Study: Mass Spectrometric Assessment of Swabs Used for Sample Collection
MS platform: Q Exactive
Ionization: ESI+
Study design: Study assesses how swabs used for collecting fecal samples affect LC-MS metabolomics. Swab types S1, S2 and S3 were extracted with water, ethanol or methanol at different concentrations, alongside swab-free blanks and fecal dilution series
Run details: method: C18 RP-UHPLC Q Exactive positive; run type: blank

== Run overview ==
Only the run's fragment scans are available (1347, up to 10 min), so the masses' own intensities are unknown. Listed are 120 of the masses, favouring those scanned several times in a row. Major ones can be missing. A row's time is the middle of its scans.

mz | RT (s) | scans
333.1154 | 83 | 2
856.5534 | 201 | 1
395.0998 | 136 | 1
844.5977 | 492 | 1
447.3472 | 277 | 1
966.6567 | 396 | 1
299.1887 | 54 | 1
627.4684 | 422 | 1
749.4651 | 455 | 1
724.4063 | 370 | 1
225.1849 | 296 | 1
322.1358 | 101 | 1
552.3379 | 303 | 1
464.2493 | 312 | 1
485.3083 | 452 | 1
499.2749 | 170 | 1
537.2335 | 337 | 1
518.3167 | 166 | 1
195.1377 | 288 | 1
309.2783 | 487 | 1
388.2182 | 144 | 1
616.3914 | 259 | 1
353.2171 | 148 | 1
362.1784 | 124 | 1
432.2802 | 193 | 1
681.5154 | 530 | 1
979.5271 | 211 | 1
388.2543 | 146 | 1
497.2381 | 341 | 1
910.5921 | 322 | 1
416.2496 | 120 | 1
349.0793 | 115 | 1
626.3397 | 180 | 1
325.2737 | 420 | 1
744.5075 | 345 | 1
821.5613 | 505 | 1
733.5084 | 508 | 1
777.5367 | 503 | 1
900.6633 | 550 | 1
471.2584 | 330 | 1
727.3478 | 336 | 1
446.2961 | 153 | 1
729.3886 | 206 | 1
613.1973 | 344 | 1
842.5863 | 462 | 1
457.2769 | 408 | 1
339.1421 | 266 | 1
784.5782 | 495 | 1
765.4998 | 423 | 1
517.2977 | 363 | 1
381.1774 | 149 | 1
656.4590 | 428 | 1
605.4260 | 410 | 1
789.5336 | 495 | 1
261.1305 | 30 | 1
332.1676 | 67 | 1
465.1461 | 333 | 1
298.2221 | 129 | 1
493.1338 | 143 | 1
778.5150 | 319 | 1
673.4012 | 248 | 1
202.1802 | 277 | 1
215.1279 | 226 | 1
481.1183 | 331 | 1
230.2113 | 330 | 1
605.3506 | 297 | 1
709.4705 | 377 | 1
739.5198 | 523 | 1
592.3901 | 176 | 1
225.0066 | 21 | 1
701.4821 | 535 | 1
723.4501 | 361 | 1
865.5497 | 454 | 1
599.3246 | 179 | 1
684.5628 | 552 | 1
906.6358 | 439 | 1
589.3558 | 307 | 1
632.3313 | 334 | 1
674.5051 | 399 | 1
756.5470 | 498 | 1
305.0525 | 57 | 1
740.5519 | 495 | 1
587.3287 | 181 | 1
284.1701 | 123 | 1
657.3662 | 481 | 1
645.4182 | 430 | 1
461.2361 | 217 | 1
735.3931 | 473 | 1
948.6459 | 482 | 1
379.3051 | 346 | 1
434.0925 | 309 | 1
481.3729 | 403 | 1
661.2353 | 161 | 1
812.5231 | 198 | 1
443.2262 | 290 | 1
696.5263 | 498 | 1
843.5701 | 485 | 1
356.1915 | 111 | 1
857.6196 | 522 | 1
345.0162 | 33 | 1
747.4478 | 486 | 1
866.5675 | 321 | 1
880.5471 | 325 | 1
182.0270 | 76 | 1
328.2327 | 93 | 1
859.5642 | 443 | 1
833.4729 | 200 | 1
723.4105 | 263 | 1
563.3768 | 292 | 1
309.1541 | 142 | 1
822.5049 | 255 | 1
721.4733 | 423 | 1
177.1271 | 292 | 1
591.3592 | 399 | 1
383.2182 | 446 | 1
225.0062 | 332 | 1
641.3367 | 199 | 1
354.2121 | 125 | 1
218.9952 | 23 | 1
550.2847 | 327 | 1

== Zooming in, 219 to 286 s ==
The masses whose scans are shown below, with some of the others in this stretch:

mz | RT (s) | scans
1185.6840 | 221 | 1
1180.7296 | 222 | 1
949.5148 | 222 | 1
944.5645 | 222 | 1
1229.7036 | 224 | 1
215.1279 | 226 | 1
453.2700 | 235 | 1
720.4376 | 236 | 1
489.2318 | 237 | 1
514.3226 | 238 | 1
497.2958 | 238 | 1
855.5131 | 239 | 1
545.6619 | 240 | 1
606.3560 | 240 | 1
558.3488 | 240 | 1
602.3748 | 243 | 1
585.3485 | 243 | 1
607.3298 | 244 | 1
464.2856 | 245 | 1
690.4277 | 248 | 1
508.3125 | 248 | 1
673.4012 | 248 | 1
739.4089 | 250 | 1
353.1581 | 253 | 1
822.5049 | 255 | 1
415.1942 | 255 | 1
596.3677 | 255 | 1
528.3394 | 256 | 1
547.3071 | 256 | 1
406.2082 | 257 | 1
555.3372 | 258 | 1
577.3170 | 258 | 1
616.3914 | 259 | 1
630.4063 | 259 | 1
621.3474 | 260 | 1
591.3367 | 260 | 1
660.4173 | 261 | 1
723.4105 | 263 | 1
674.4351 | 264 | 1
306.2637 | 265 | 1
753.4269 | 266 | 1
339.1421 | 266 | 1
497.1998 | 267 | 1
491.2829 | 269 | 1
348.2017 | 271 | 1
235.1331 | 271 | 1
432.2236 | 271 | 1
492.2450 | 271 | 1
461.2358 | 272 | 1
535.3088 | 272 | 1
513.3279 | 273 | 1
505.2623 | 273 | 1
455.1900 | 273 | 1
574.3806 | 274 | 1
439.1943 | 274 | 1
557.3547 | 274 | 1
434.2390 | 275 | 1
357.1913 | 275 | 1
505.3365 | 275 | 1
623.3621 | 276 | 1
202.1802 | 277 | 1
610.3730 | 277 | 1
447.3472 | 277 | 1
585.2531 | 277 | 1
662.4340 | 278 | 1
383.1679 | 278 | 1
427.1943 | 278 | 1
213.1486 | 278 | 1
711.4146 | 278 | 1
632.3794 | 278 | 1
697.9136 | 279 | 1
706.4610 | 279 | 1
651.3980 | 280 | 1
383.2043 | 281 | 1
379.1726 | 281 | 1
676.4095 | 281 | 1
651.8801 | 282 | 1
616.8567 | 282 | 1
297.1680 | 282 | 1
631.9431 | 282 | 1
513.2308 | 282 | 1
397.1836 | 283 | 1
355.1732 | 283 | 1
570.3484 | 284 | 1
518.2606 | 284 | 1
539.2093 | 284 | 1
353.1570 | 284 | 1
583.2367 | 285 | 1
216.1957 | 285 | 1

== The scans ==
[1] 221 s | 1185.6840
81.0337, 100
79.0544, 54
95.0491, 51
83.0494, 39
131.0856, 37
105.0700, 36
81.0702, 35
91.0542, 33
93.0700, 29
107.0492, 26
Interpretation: Ion formula probably C52H106NaO27+. This ion alone may not settle the call.
Annotated peaks:
79.0544: C6H7+
81.0337: C5H5O+
81.0702: C6H9+
83.0494: C5H7O+
91.0542: C7H7+
93.0700: C7H9+
95.0491: C6H7O+
105.0700: C8H9+
107.0492: C7H7O+
131.0856: C10H11+

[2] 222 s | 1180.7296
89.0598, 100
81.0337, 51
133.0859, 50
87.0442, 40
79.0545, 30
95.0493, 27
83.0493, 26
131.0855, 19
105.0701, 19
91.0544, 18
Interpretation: Tentatively OCCOCCOCCOCCOCCOCCOCCOCCOCCOCCOCCOCCOCCOCCOCCOCCOCCOCCOCCOCCOCCOCCOCCOCCOCCOCCO (C52H106O27, [M+NH4]+). This scan alone may not settle the call.
Ranked candidates for C52H106O27 [M+NH4]+:
OCCOCCOCCOCCOCCOCCOCCOCCOCCOCCOCCOCCOCCOCCOCCOCCOCCOCCOCCOCCOCCOCCOCCOCCOCCOCCO (50%)
none of these (50%)
Annotated peaks:
79.0545: C6H7+
81.0337: C5H5O+
83.0493: C5H7O+
87.0442: C4H7O2+
89.0598: C4H9O2+
91.0544: C7H7+
95.0493: C6H7O+
105.0701: C8H9+
131.0855: C10H11+

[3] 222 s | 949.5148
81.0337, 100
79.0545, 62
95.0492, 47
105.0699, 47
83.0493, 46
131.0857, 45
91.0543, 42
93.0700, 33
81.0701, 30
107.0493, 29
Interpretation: Fragments with one fitting formula: 131.0857 C10H11+, 107.0493 C7H7O+, 105.0699 C8H9+, 95.0492 C6H7O+, 93.0700 C7H9+, 91.0543 C7H7+, 83.0493 C5H7O+, 81.0701 C6H9+, 81.0337 C5H5O+, 79.0545 C6H7+. Commonly read as 91.0543 (benzyl or tropylium), though other structures fit.

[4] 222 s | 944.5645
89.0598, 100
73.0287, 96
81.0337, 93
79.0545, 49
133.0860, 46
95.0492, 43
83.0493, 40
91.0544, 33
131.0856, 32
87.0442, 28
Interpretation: Fragments with one fitting formula: 131.0856 C10H11+, 95.0492 C6H7O+, 91.0544 C7H7+, 89.0598 C4H9O2+, 87.0442 C4H7O2+, 83.0493 C5H7O+, 81.0337 C5H5O+, 79.0545 C6H7+, 73.0287 C3H5O2+. Commonly read as 91.0544 (benzyl or tropylium), 89.0598 (polyethylene glycol unit), though other structures fit.

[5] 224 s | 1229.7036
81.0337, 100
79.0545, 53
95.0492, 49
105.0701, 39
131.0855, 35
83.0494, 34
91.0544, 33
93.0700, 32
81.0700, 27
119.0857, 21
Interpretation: Ion C56H109O28+, likely [2M+H]+ of C28H54O14; structure open. This ion alone may not settle the call.
Annotated peaks:
79.0545: C6H7+
81.0337: C5H5O+
81.0700: C6H9+
83.0494: C5H7O+
91.0544: C7H7+
93.0700: C7H9+
95.0492: C6H7O+
105.0701: C8H9+
119.0857: C9H11+
131.0855: C10H11+

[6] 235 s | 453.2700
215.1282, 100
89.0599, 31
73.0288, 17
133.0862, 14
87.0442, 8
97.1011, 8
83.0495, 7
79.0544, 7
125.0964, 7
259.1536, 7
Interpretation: Ion C21H41O10+, likely [M+H]+ of C21H40O10; structure open.
Ranked candidates for C21H40O10 [M+H]+:
O=C(CCCCCCCC(=O)OCCOCCOCCO)OCCOCCOCCO (in silico) (9%)
O=C(CCCCCCCC(=O)OCCOCCOCCOCCO)OCCOCCO (in silico) (7%)
none of these (84%)
Annotated peaks:
73.0288: C3H5O2+
79.0544: C6H7+
83.0495: C5H7O+
87.0442: C4H7O2+
89.0599: C4H9O2+
97.1011: C7H13+
125.0964: C8H13O+
215.1282: C11H19O4+
259.1536: C13H23O5+

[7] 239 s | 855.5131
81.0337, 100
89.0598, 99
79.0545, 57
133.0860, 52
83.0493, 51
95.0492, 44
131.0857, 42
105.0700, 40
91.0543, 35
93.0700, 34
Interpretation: Fragments with one fitting formula: 131.0857 C10H11+, 105.0700 C8H9+, 95.0492 C6H7O+, 93.0700 C7H9+, 91.0543 C7H7+, 89.0598 C4H9O2+, 83.0493 C5H7O+, 81.0337 C5H5O+, 79.0545 C6H7+. Commonly read as 91.0543 (benzyl or tropylium), 89.0598 (polyethylene glycol unit), though other structures fit.

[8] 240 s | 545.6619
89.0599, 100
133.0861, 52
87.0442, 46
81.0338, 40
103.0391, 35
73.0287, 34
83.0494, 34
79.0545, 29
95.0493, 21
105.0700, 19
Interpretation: Fragments with one fitting formula: 105.0700 C8H9+, 103.0391 C4H7O3+, 95.0493 C6H7O+, 89.0599 C4H9O2+, 87.0442 C4H7O2+, 83.0494 C5H7O+, 81.0338 C5H5O+, 79.0545 C6H7+, 73.0287 C3H5O2+. Commonly read as 89.0599 (polyethylene glycol unit), though other structures fit.

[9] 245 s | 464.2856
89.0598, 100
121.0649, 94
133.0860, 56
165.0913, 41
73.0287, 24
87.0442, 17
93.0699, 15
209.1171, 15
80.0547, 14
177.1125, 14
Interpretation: Tentatively OCCOCCOCCOCCOCCOCCOCCOCCOc1ccccc1 (C22H38O9, [M+NH4]+).
Ranked candidates for C22H38O9 [M+NH4]+:
OCCOCCOCCOCCOCCOCCOCCOCCOc1ccccc1 (57%)
C#CCOCCOCCOCCOCCOCCOCCOCCOCCOCC#C (3%)
none of these (40%)
Annotated peaks:
73.0287: C3H5O2+
87.0442: C4H7O2+
89.0598: C4H9O2+
93.0699: C7H9+
121.0649: C8H9O+
165.0913: C10H13O2+
209.1171: C12H17O3+

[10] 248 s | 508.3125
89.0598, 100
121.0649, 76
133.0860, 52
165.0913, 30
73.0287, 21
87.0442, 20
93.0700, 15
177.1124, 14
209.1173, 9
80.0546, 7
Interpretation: [M+NH4]+ of C24H42O10, probably OCCOCCOCCOCCOCCOCCOCCOCCOCCOc1ccccc1. Likely class: Phenol ethers.
Ranked candidates for C24H42O10 [M+NH4]+:
OCCOCCOCCOCCOCCOCCOCCOCCOCCOc1ccccc1 (74%)
none of these (26%)
Annotated peaks:
73.0287: C3H5O2+
87.0442: C4H7O2+
89.0598: C4H9O2+ from *CCOCCO
93.0700: C7H9+
121.0649: C8H9O+ from *CCOc1ccccc1
165.0913: C10H13O2+ from *CCOCCOc1ccccc1
209.1173: C12H17O3+ from *CCOCCOCCOc1ccccc1

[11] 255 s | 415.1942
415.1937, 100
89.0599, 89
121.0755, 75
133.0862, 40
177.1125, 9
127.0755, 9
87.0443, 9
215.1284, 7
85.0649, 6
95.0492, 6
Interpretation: Ranked ion formulas (unconfirmed): C16H27N6O7+ 0.11. Fragments with one fitting formula: 127.0755 C7H11O2+, 121.0755 C7H9N2+, 95.0492 C6H7O+, 89.0599 C4H9O2+, 87.0443 C4H7O2+, 85.0649 C5H9O+. Commonly read as 89.0599 (polyethylene glycol unit), though other structures fit.

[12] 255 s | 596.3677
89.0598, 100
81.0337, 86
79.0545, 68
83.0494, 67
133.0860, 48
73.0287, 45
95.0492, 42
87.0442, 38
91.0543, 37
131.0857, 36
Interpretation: Fragments with one fitting formula: 131.0857 C10H11+, 95.0492 C6H7O+, 91.0543 C7H7+, 89.0598 C4H9O2+, 87.0442 C4H7O2+, 83.0494 C5H7O+, 81.0337 C5H5O+, 79.0545 C6H7+, 73.0287 C3H5O2+. Commonly read as 91.0543 (benzyl or tropylium), 89.0598 (polyethylene glycol unit), though other structures fit.

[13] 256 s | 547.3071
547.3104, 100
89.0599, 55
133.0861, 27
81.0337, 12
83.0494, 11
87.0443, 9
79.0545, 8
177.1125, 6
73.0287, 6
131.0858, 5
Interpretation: Fragments with one fitting formula: 131.0858 C10H11+, 89.0599 C4H9O2+, 87.0443 C4H7O2+, 83.0494 C5H7O+, 81.0337 C5H5O+, 79.0545 C6H7+, 73.0287 C3H5O2+. Commonly read as 89.0599 (polyethylene glycol unit), though other structures fit.

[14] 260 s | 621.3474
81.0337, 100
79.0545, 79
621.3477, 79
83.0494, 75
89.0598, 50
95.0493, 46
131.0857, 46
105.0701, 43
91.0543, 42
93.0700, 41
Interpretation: Ion formula probably C28H54NaO13+. This ion alone may not settle the call.
Annotated peaks:
79.0545: C6H7+
81.0337: C5H5O+
83.0494: C5H7O+
89.0598: C4H9O2+
91.0543: C7H7+
93.0700: C7H9+
95.0493: C6H7O+
105.0701: C8H9+
131.0857: C10H11+
621.3477: precursor

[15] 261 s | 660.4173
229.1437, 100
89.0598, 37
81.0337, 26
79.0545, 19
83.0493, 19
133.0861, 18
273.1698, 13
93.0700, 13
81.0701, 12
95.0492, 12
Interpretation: Ion C30H62NO14+, likely [M+NH4]+ of C30H58O14; structure open.
Ranked candidates for C30H58O14 [M+NH4]+:
O=C(O)CCCCCCCCC(=O)OCCOCCOCCOCCOCCOCCOCCOCCOCCOCCO (in silico) (13%)
none of these (87%)
Annotated peaks:
79.0545: C6H7+
81.0337: C5H5O+
81.0701: C6H9+
83.0493: C5H7O+
89.0598: C4H9O2+
93.0700: C7H9+
95.0492: C6H7O+
229.1437: C12H21O4+
273.1698: C14H25O5+

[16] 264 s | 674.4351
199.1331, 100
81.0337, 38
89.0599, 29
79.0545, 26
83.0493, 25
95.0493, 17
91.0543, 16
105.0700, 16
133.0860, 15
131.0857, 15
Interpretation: Fragments with one fitting formula: 131.0857 C10H11+, 105.0700 C8H9+, 95.0493 C6H7O+, 91.0543 C7H7+, 89.0599 C4H9O2+, 83.0493 C5H7O+, 81.0337 C5H5O+, 79.0545 C6H7+. Commonly read as 91.0543 (benzyl or tropylium), 89.0599 (polyethylene glycol unit), though other structures fit.

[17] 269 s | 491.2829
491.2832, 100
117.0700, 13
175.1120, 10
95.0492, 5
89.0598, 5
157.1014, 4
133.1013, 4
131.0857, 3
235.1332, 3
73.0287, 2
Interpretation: Ranked ion formulas (unconfirmed): C22H44NaO10+ 0.09. Fragments with one fitting formula: 157.1014 C12H13+, 131.0857 C10H11+, 117.0700 C9H9+, 95.0492 C6H7O+, 89.0598 C4H9O2+, 73.0287 C3H5O2+. Commonly read as 89.0598 (polyethylene glycol unit), though other structures fit.

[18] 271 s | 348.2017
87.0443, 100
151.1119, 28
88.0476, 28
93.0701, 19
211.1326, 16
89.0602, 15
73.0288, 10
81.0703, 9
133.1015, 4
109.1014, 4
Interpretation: Ion formula probably C16H30NO7+.
Ranked candidates for C16H26O7 [M+NH4]+:
Picrocrocin, CC1=C(C=O)C(C)(C)CC(OC2OC(CO)C(O)C(O)C2O)C1 (23%)
none of these (77%)
Annotated peaks:
73.0288: C3H5O2+
81.0703: C6H9+
87.0443: C4H7O2+
89.0602: C4H9O2+
93.0701: C7H9+
109.1014: C8H13+
151.1119: C10H15O+
211.1326: C12H19O3+

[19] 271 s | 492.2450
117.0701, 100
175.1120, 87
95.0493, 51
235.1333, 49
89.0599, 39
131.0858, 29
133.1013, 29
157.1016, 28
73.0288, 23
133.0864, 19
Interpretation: Ion C22H38NO11+, likely [M+NH4]+ of C22H34O11; structure open.
Annotated peaks:
73.0288: C3H5O2+
89.0599: C4H9O2+
95.0493: C6H7O+
117.0701: C9H9+
131.0858: C10H11+
157.1016: C12H13+
175.1120: C12H15O+
235.1333: C14H19O3+

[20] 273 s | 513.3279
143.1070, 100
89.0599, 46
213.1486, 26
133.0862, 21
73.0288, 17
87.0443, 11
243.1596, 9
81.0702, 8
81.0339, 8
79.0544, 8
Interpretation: Ranked ion formulas (unconfirmed): C24H49O11+ 0.49; C25H45N4O7+ 0.15. Fragments with one fitting formula: 143.1070 C8H15O2+, 89.0599 C4H9O2+, 87.0443 C4H7O2+, 81.0702 C6H9+, 81.0339 C5H5O+, 79.0544 C6H7+, 73.0288 C3H5O2+. Commonly read as 89.0599 (polyethylene glycol unit), though other structures fit.

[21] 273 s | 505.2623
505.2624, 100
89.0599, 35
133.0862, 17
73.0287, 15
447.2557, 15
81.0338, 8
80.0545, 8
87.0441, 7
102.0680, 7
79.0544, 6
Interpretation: Ion formula probably C22H42NaO11+. This ion alone may not settle the call.
Annotated peaks:
73.0287: C3H5O2+
79.0544: C6H7+
81.0338: C5H5O+
87.0441: C4H7O2+
89.0599: C4H9O2+
447.2557: C20H40NaO9+
505.2624: precursor

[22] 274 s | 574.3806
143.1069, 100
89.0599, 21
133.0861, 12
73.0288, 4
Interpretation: [M+NH4]+ of C26H52O12, probably CCCCCC(=O)OCCOCCOCCOCCOCCOCCOCCOCCOCCOCCO. Likely class: Fatty Acyls.
Ranked candidates for C26H52O12 [M+NH4]+:
CCCCCC(=O)OCCOCCOCCOCCOCCOCCOCCOCCOCCOCCO (73%)
none of these (27%)
Annotated peaks:
73.0288: C3H5O2+
89.0599: C4H9O2+ from *CCOCCO
143.1069: C8H15O2+ from *CCOC(=O)CCCCC

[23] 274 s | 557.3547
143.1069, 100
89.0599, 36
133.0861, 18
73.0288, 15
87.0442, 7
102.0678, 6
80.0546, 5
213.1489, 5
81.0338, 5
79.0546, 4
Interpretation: Elutes with scan 22, and the two masses fit one molecule, C26H52O12, as [M+NH4]+ there and [M+H]+ here. [M+H]+ of C26H52O12, probably CCCCCC(=O)OCCOCCOCCOCCOCCOCCOCCOCCOCCOCCO. Likely class: Fatty Acyls.
Ranked candidates for C26H52O12 [M+H]+:
CCCCCC(=O)OCCOCCOCCOCCOCCOCCOCCOCCOCCOCCO (72%)
none of these (28%)
Annotated peaks:
73.0288: C3H5O2+
79.0546: C6H7+
81.0338: C5H5O+
87.0442: C4H7O2+
89.0599: C4H9O2+ from *CCOCCO
143.1069: C8H15O2+ from *CCOC(=O)CCCCC
213.1489: C12H21O3+

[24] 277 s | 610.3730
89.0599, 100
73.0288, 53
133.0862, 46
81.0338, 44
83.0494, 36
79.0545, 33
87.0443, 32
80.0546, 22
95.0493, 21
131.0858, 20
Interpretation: Ranked ion formulas (unconfirmed): C29H57NO10P+ 0.19. Fragments with one fitting formula: 131.0858 C10H11+, 95.0493 C6H7O+, 89.0599 C4H9O2+, 87.0443 C4H7O2+, 83.0494 C5H7O+, 81.0338 C5H5O+, 79.0545 C6H7+, 73.0288 C3H5O2+. Commonly read as 89.0599 (polyethylene glycol unit), though other structures fit.

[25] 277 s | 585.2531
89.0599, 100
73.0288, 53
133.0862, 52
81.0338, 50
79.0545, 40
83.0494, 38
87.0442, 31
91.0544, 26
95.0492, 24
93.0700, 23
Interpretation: Ranked ion formulas (unconfirmed): C28H41O13+ 0.40. Fragments with one fitting formula: 95.0492 C6H7O+, 93.0700 C7H9+, 91.0544 C7H7+, 89.0599 C4H9O2+, 87.0442 C4H7O2+, 83.0494 C5H7O+, 81.0338 C5H5O+, 79.0545 C6H7+, 73.0288 C3H5O2+. Commonly read as 91.0544 (benzyl or tropylium), 89.0599 (polyethylene glycol unit), though other structures fit.

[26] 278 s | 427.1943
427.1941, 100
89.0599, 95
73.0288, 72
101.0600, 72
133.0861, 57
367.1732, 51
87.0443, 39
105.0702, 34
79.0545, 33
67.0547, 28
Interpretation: Ranked ion formulas (unconfirmed): C19H32NaO9+ 0.29. Precursor loses C2H4O2 to 367.1732. Fragments with one fitting formula: 105.0702 C8H9+, 101.0600 C5H9O2+, 89.0599 C4H9O2+, 87.0443 C4H7O2+, 79.0545 C6H7+, 73.0288 C3H5O2+, 67.0547 C5H7+. Commonly read as 89.0599 (polyethylene glycol unit), though other structures fit.

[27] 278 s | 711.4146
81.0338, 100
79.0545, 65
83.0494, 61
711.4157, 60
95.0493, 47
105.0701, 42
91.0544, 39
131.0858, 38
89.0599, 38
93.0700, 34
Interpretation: Ion C32H64NaO15+, likely [M+Na]+ of C32H64O15; structure open. This ion alone may not settle the call.
Annotated peaks:
79.0545: C6H7+
81.0338: C5H5O+
83.0494: C5H7O+
89.0599: C4H9O2+
91.0544: C7H7+
93.0700: C7H9+
95.0493: C6H7O+
105.0701: C8H9+
131.0858: C10H11+
711.4157: precursor

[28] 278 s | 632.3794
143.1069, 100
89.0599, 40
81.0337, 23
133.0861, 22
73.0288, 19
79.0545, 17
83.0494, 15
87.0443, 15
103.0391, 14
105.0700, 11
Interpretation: Ranked ion formulas (unconfirmed): C35H54NO9+ 0.73. Under C35H54NO9+: assigned product ions: 143.1069 C8H15O2+, 105.0700 C8H9+, 103.0391 C4H7O3+, 87.0443 C4H7O2+, 83.0494 C5H7O+, 81.0337 C5H5O+, 79.0545 C6H7+, 73.0288 C3H5O2+.

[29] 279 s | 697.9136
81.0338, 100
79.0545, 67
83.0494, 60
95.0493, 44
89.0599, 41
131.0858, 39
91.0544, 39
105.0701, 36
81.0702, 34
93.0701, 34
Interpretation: Fragments with one fitting formula: 131.0858 C10H11+, 105.0701 C8H9+, 95.0493 C6H7O+, 93.0701 C7H9+, 91.0544 C7H7+, 89.0599 C4H9O2+, 83.0494 C5H7O+, 81.0702 C6H9+, 81.0338 C5H5O+, 79.0545 C6H7+. Commonly read as 91.0544 (benzyl or tropylium), 89.0599 (polyethylene glycol unit), though other structures fit.

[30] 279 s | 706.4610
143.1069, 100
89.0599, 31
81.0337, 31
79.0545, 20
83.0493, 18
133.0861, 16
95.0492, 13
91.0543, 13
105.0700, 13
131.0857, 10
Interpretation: Elutes with scan 27, and the two masses fit one molecule, C32H64O15, as [M+Na]+ there and [M+NH4]+ here. That would make the ion C32H68NO15+.
Ranked candidates for C32H64O15 [M+NH4]+:
CCCCCC(=O)OCCOCCOCCOCCOCCOCCOCCOCCOCCOCCOCCOCCOCCO (in silico) (12%)
none of these (88%)
Annotated peaks:
79.0545: C6H7+
81.0337: C5H5O+
83.0493: C5H7O+
89.0599: C4H9O2+
91.0543: C7H7+
95.0492: C6H7O+
105.0700: C8H9+
131.0857: C10H11+
143.1069: C8H15O2+

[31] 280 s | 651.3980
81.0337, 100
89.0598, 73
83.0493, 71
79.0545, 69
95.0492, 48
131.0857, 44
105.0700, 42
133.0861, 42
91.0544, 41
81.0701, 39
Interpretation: Fragments with one fitting formula: 131.0857 C10H11+, 105.0700 C8H9+, 95.0492 C6H7O+, 91.0544 C7H7+, 89.0598 C4H9O2+, 83.0493 C5H7O+, 81.0701 C6H9+, 81.0337 C5H5O+, 79.0545 C6H7+. Commonly read as 91.0544 (benzyl or tropylium), 89.0598 (polyethylene glycol unit), though other structures fit.

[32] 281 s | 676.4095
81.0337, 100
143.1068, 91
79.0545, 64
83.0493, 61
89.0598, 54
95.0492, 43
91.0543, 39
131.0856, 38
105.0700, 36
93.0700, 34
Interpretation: Fragments with one fitting formula: 143.1068 C8H15O2+, 131.0856 C10H11+, 105.0700 C8H9+, 95.0492 C6H7O+, 93.0700 C7H9+, 91.0543 C7H7+, 89.0598 C4H9O2+, 83.0493 C5H7O+, 81.0337 C5H5O+, 79.0545 C6H7+. Commonly read as 91.0543 (benzyl or tropylium), 89.0598 (polyethylene glycol unit), though other structures fit.

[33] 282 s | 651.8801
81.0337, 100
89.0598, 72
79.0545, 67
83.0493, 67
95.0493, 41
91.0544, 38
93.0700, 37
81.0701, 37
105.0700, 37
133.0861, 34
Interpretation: Fragments with one fitting formula: 105.0700 C8H9+, 95.0493 C6H7O+, 93.0700 C7H9+, 91.0544 C7H7+, 89.0598 C4H9O2+, 83.0493 C5H7O+, 81.0701 C6H9+, 81.0337 C5H5O+, 79.0545 C6H7+. Commonly read as 91.0544 (benzyl or tropylium), 89.0598 (polyethylene glycol unit), though other structures fit.

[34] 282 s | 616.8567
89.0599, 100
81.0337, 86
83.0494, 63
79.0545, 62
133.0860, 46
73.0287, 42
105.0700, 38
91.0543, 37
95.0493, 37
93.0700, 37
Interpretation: Fragments with one fitting formula: 105.0700 C8H9+, 95.0493 C6H7O+, 93.0700 C7H9+, 91.0543 C7H7+, 89.0599 C4H9O2+, 83.0494 C5H7O+, 81.0337 C5H5O+, 79.0545 C6H7+, 73.0287 C3H5O2+. Commonly read as 91.0543 (benzyl or tropylium), 89.0599 (polyethylene glycol unit), though other structures fit.

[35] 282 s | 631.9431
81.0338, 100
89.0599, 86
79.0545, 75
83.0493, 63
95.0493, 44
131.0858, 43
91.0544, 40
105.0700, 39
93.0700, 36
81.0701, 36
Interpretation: Fragments with one fitting formula: 131.0858 C10H11+, 105.0700 C8H9+, 95.0493 C6H7O+, 93.0700 C7H9+, 91.0544 C7H7+, 89.0599 C4H9O2+, 83.0493 C5H7O+, 81.0701 C6H9+, 81.0338 C5H5O+, 79.0545 C6H7+. Commonly read as 91.0544 (benzyl or tropylium), 89.0599 (polyethylene glycol unit), though other structures fit.

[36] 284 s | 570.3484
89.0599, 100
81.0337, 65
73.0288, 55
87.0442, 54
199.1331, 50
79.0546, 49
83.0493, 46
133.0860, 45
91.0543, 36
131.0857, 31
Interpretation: Ion formula probably C26H52NO12+. This ion alone may not settle the call.
Annotated peaks:
73.0288: C3H5O2+
79.0546: C6H7+
81.0337: C5H5O+
83.0493: C5H7O+
87.0442: C4H7O2+
89.0599: C4H9O2+
91.0543: C7H7+
131.0857: C10H11+
199.1331: C11H19O3+

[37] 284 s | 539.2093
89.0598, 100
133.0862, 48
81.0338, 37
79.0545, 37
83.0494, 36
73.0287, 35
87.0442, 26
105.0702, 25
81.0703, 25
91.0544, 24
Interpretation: Ranked ion formulas (unconfirmed): C21H35N2O14+ 0.56. If right, neutral C21H34N2O14, [M+H]+. Under C21H35N2O14+: fragment formulas: 105.0702 C8H9+, 91.0544 C7H7+, 89.0598 C4H9O2+, 87.0442 C4H7O2+, 83.0494 C5H7O+, 81.0703 C6H9+, 81.0338 C5H5O+, 79.0545 C6H7+, 73.0287 C3H5O2+.

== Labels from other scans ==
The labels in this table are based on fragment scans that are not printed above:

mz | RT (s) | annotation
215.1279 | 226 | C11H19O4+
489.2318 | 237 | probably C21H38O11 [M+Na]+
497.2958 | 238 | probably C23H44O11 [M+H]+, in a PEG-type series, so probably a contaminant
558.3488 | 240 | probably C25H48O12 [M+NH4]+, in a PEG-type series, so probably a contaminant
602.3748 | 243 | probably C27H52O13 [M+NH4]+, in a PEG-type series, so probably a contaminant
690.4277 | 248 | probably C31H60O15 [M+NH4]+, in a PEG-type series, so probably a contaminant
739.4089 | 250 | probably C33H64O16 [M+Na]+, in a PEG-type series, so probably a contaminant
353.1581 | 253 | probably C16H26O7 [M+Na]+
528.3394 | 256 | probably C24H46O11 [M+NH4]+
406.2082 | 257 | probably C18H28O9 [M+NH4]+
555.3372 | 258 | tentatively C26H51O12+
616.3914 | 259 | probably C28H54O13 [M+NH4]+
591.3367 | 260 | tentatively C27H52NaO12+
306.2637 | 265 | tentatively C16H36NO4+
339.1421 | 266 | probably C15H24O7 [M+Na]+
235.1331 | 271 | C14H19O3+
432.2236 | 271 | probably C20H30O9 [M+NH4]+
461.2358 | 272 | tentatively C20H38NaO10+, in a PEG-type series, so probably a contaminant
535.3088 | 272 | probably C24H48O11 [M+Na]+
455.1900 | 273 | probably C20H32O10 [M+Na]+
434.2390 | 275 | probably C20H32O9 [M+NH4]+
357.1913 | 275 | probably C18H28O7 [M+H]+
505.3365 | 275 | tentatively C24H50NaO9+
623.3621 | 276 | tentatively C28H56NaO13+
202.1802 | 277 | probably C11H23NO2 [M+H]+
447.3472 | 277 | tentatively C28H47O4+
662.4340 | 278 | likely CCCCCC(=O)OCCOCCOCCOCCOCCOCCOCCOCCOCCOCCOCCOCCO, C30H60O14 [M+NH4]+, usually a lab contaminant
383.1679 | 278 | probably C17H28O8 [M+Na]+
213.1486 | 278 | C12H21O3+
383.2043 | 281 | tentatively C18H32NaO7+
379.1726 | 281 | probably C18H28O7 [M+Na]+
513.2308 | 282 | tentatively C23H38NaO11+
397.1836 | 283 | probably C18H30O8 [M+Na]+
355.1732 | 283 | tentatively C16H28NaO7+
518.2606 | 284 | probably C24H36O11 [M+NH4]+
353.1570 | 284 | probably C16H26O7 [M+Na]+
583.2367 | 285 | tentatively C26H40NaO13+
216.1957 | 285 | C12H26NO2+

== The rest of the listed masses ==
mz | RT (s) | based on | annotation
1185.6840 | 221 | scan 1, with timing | probably [M+Na]+ of the molecule that gives 1180.7296 (C52H106O27), usually a lab contaminant
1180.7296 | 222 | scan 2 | tentatively OCCOCCOCCOCCOCCOCCOCCOCCOCCOCCOCCOCCOCCOCCOCCOCCOCCOCCOCCOCCOCCOCCOCCOCCOCCOCCO, C52H106O27 [M+NH4]+, usually a lab contaminant
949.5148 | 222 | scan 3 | unassigned
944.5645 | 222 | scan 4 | unassigned
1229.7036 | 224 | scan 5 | probably C28H54O14 [2M+H]+
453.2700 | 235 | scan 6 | probably C21H40O10 [M+H]+, in a PEG-type series, so probably a contaminant
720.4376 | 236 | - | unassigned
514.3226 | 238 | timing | probably [M+NH4]+ of the molecule that gives 497.2958 (C23H44O11), in a PEG-type series, so probably a contaminant
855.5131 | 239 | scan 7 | unassigned
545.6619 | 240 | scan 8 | unassigned
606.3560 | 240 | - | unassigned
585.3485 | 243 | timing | probably [M+H]+ of the molecule that gives 602.3748 (C27H52O13), in a PEG-type series, so probably a contaminant
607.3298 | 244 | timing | probably [M+Na]+ of the molecule that gives 602.3748 (C27H52O13), in a PEG-type series, so probably a contaminant
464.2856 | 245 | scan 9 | tentatively OCCOCCOCCOCCOCCOCCOCCOCCOc1ccccc1, C22H38O9 [M+NH4]+, usually a lab contaminant
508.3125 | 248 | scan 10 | likely OCCOCCOCCOCCOCCOCCOCCOCCOCCOc1ccccc1, C24H42O10 [M+NH4]+, usually a lab contaminant
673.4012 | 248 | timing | probably [M+H]+ of the molecule that gives 690.4277 (C31H60O15), in a PEG-type series, so probably a contaminant
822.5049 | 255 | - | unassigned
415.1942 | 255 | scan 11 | unassigned
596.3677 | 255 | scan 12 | unassigned
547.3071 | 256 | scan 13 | unassigned
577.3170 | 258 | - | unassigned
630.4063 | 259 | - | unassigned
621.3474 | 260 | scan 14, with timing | probably [M+Na]+ of the molecule that gives 616.3914 (C28H54O13)
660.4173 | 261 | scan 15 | probably C30H58O14 [M+NH4]+
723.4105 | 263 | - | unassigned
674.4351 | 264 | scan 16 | unassigned
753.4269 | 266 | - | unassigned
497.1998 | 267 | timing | probably [M+Na]+ of the molecule that gives 492.2450 (C22H34O11)
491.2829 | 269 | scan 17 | unassigned
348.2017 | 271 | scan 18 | tentatively C16H30NO7+
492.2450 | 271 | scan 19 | probably C22H34O11 [M+NH4]+
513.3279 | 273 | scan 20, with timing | probably [M+H]+ of the molecule that gives 535.3088 (C24H48O11)
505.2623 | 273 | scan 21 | tentatively C22H42NaO11+, in a PEG-type series, so probably a contaminant
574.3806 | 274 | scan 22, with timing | probably [M+NH4]+ of the molecule that gives 557.3547 (likely CCCCCC(=O)OCCOCCOCCOCCOCCOCCOCCOCCOCCOCCO), usually a lab contaminant
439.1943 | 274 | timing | probably [M+Na]+ of the molecule that gives 434.2390 (C20H32O9)
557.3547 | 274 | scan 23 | likely CCCCCC(=O)OCCOCCOCCOCCOCCOCCOCCOCCOCCOCCO, C26H52O12 [M+H]+, usually a lab contaminant
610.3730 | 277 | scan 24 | unassigned
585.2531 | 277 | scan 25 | unassigned
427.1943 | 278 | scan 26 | unassigned
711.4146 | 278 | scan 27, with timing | probably [M+Na]+ of the molecule that gives 706.4610 (C32H64O15)
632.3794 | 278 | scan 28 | unassigned
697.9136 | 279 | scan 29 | unassigned
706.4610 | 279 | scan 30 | probably C32H64O15 [M+NH4]+
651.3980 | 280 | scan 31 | unassigned
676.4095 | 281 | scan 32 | unassigned
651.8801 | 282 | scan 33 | unassigned
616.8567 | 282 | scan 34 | unassigned
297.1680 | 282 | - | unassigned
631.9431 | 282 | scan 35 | unassigned
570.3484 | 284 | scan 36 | tentatively C26H52NO12+
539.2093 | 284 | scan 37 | unassigned

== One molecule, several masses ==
- At 222 s, 2 masses probably come from one molecule, tentatively OCCOCCOCCOCCOCCOCCOCCOCCOCCOCCOCCOCCOCCOCCOCCOCCOCCOCCOCCOCCOCCOCCOCCOCCOCCOCCO (C52H106O27), usually a lab contaminant: 1180.7296 [M+NH4]+ and 1185.6840 [M+Na]+.
- At 238 s, 2 masses probably come from one molecule, C23H44O11, in a PEG-type series, so probably a contaminant: 497.2958 [M+H]+ and 514.3226 [M+NH4]+.
- At 243 s, 3 masses probably come from one molecule, C27H52O13, in a PEG-type series, so probably a contaminant: 602.3748 [M+NH4]+, 585.3485 [M+H]+ and 607.3298 [M+Na]+.
- At 248 s, 2 masses probably come from one molecule, C31H60O15, in a PEG-type series, so probably a contaminant: 690.4277 [M+NH4]+ and 673.4012 [M+H]+.
- At 259 s, 2 masses probably come from one molecule, C28H54O13: 616.3914 [M+NH4]+ and 621.3474 [M+Na]+.
- At 271 s, 2 masses probably come from one molecule, C22H34O11: 492.2450 [M+NH4]+ and 497.1998 [M+Na]+.
- At 272 s, 2 masses probably come from one molecule, C24H48O11: 535.3088 [M+Na]+ and 513.3279 [M+H]+.
- At 274 s, 2 masses probably come from one molecule, likely CCCCCC(=O)OCCOCCOCCOCCOCCOCCOCCOCCOCCOCCO (C26H52O12), usually a lab contaminant: 557.3547 [M+H]+ and 574.3806 [M+NH4]+.
- At 275 s, 2 masses probably come from one molecule, C20H32O9: 434.2390 [M+NH4]+ and 439.1943 [M+Na]+.
- At 279 s, 2 masses probably come from one molecule, C32H64O15: 706.4610 [M+NH4]+ and 711.4146 [M+Na]+.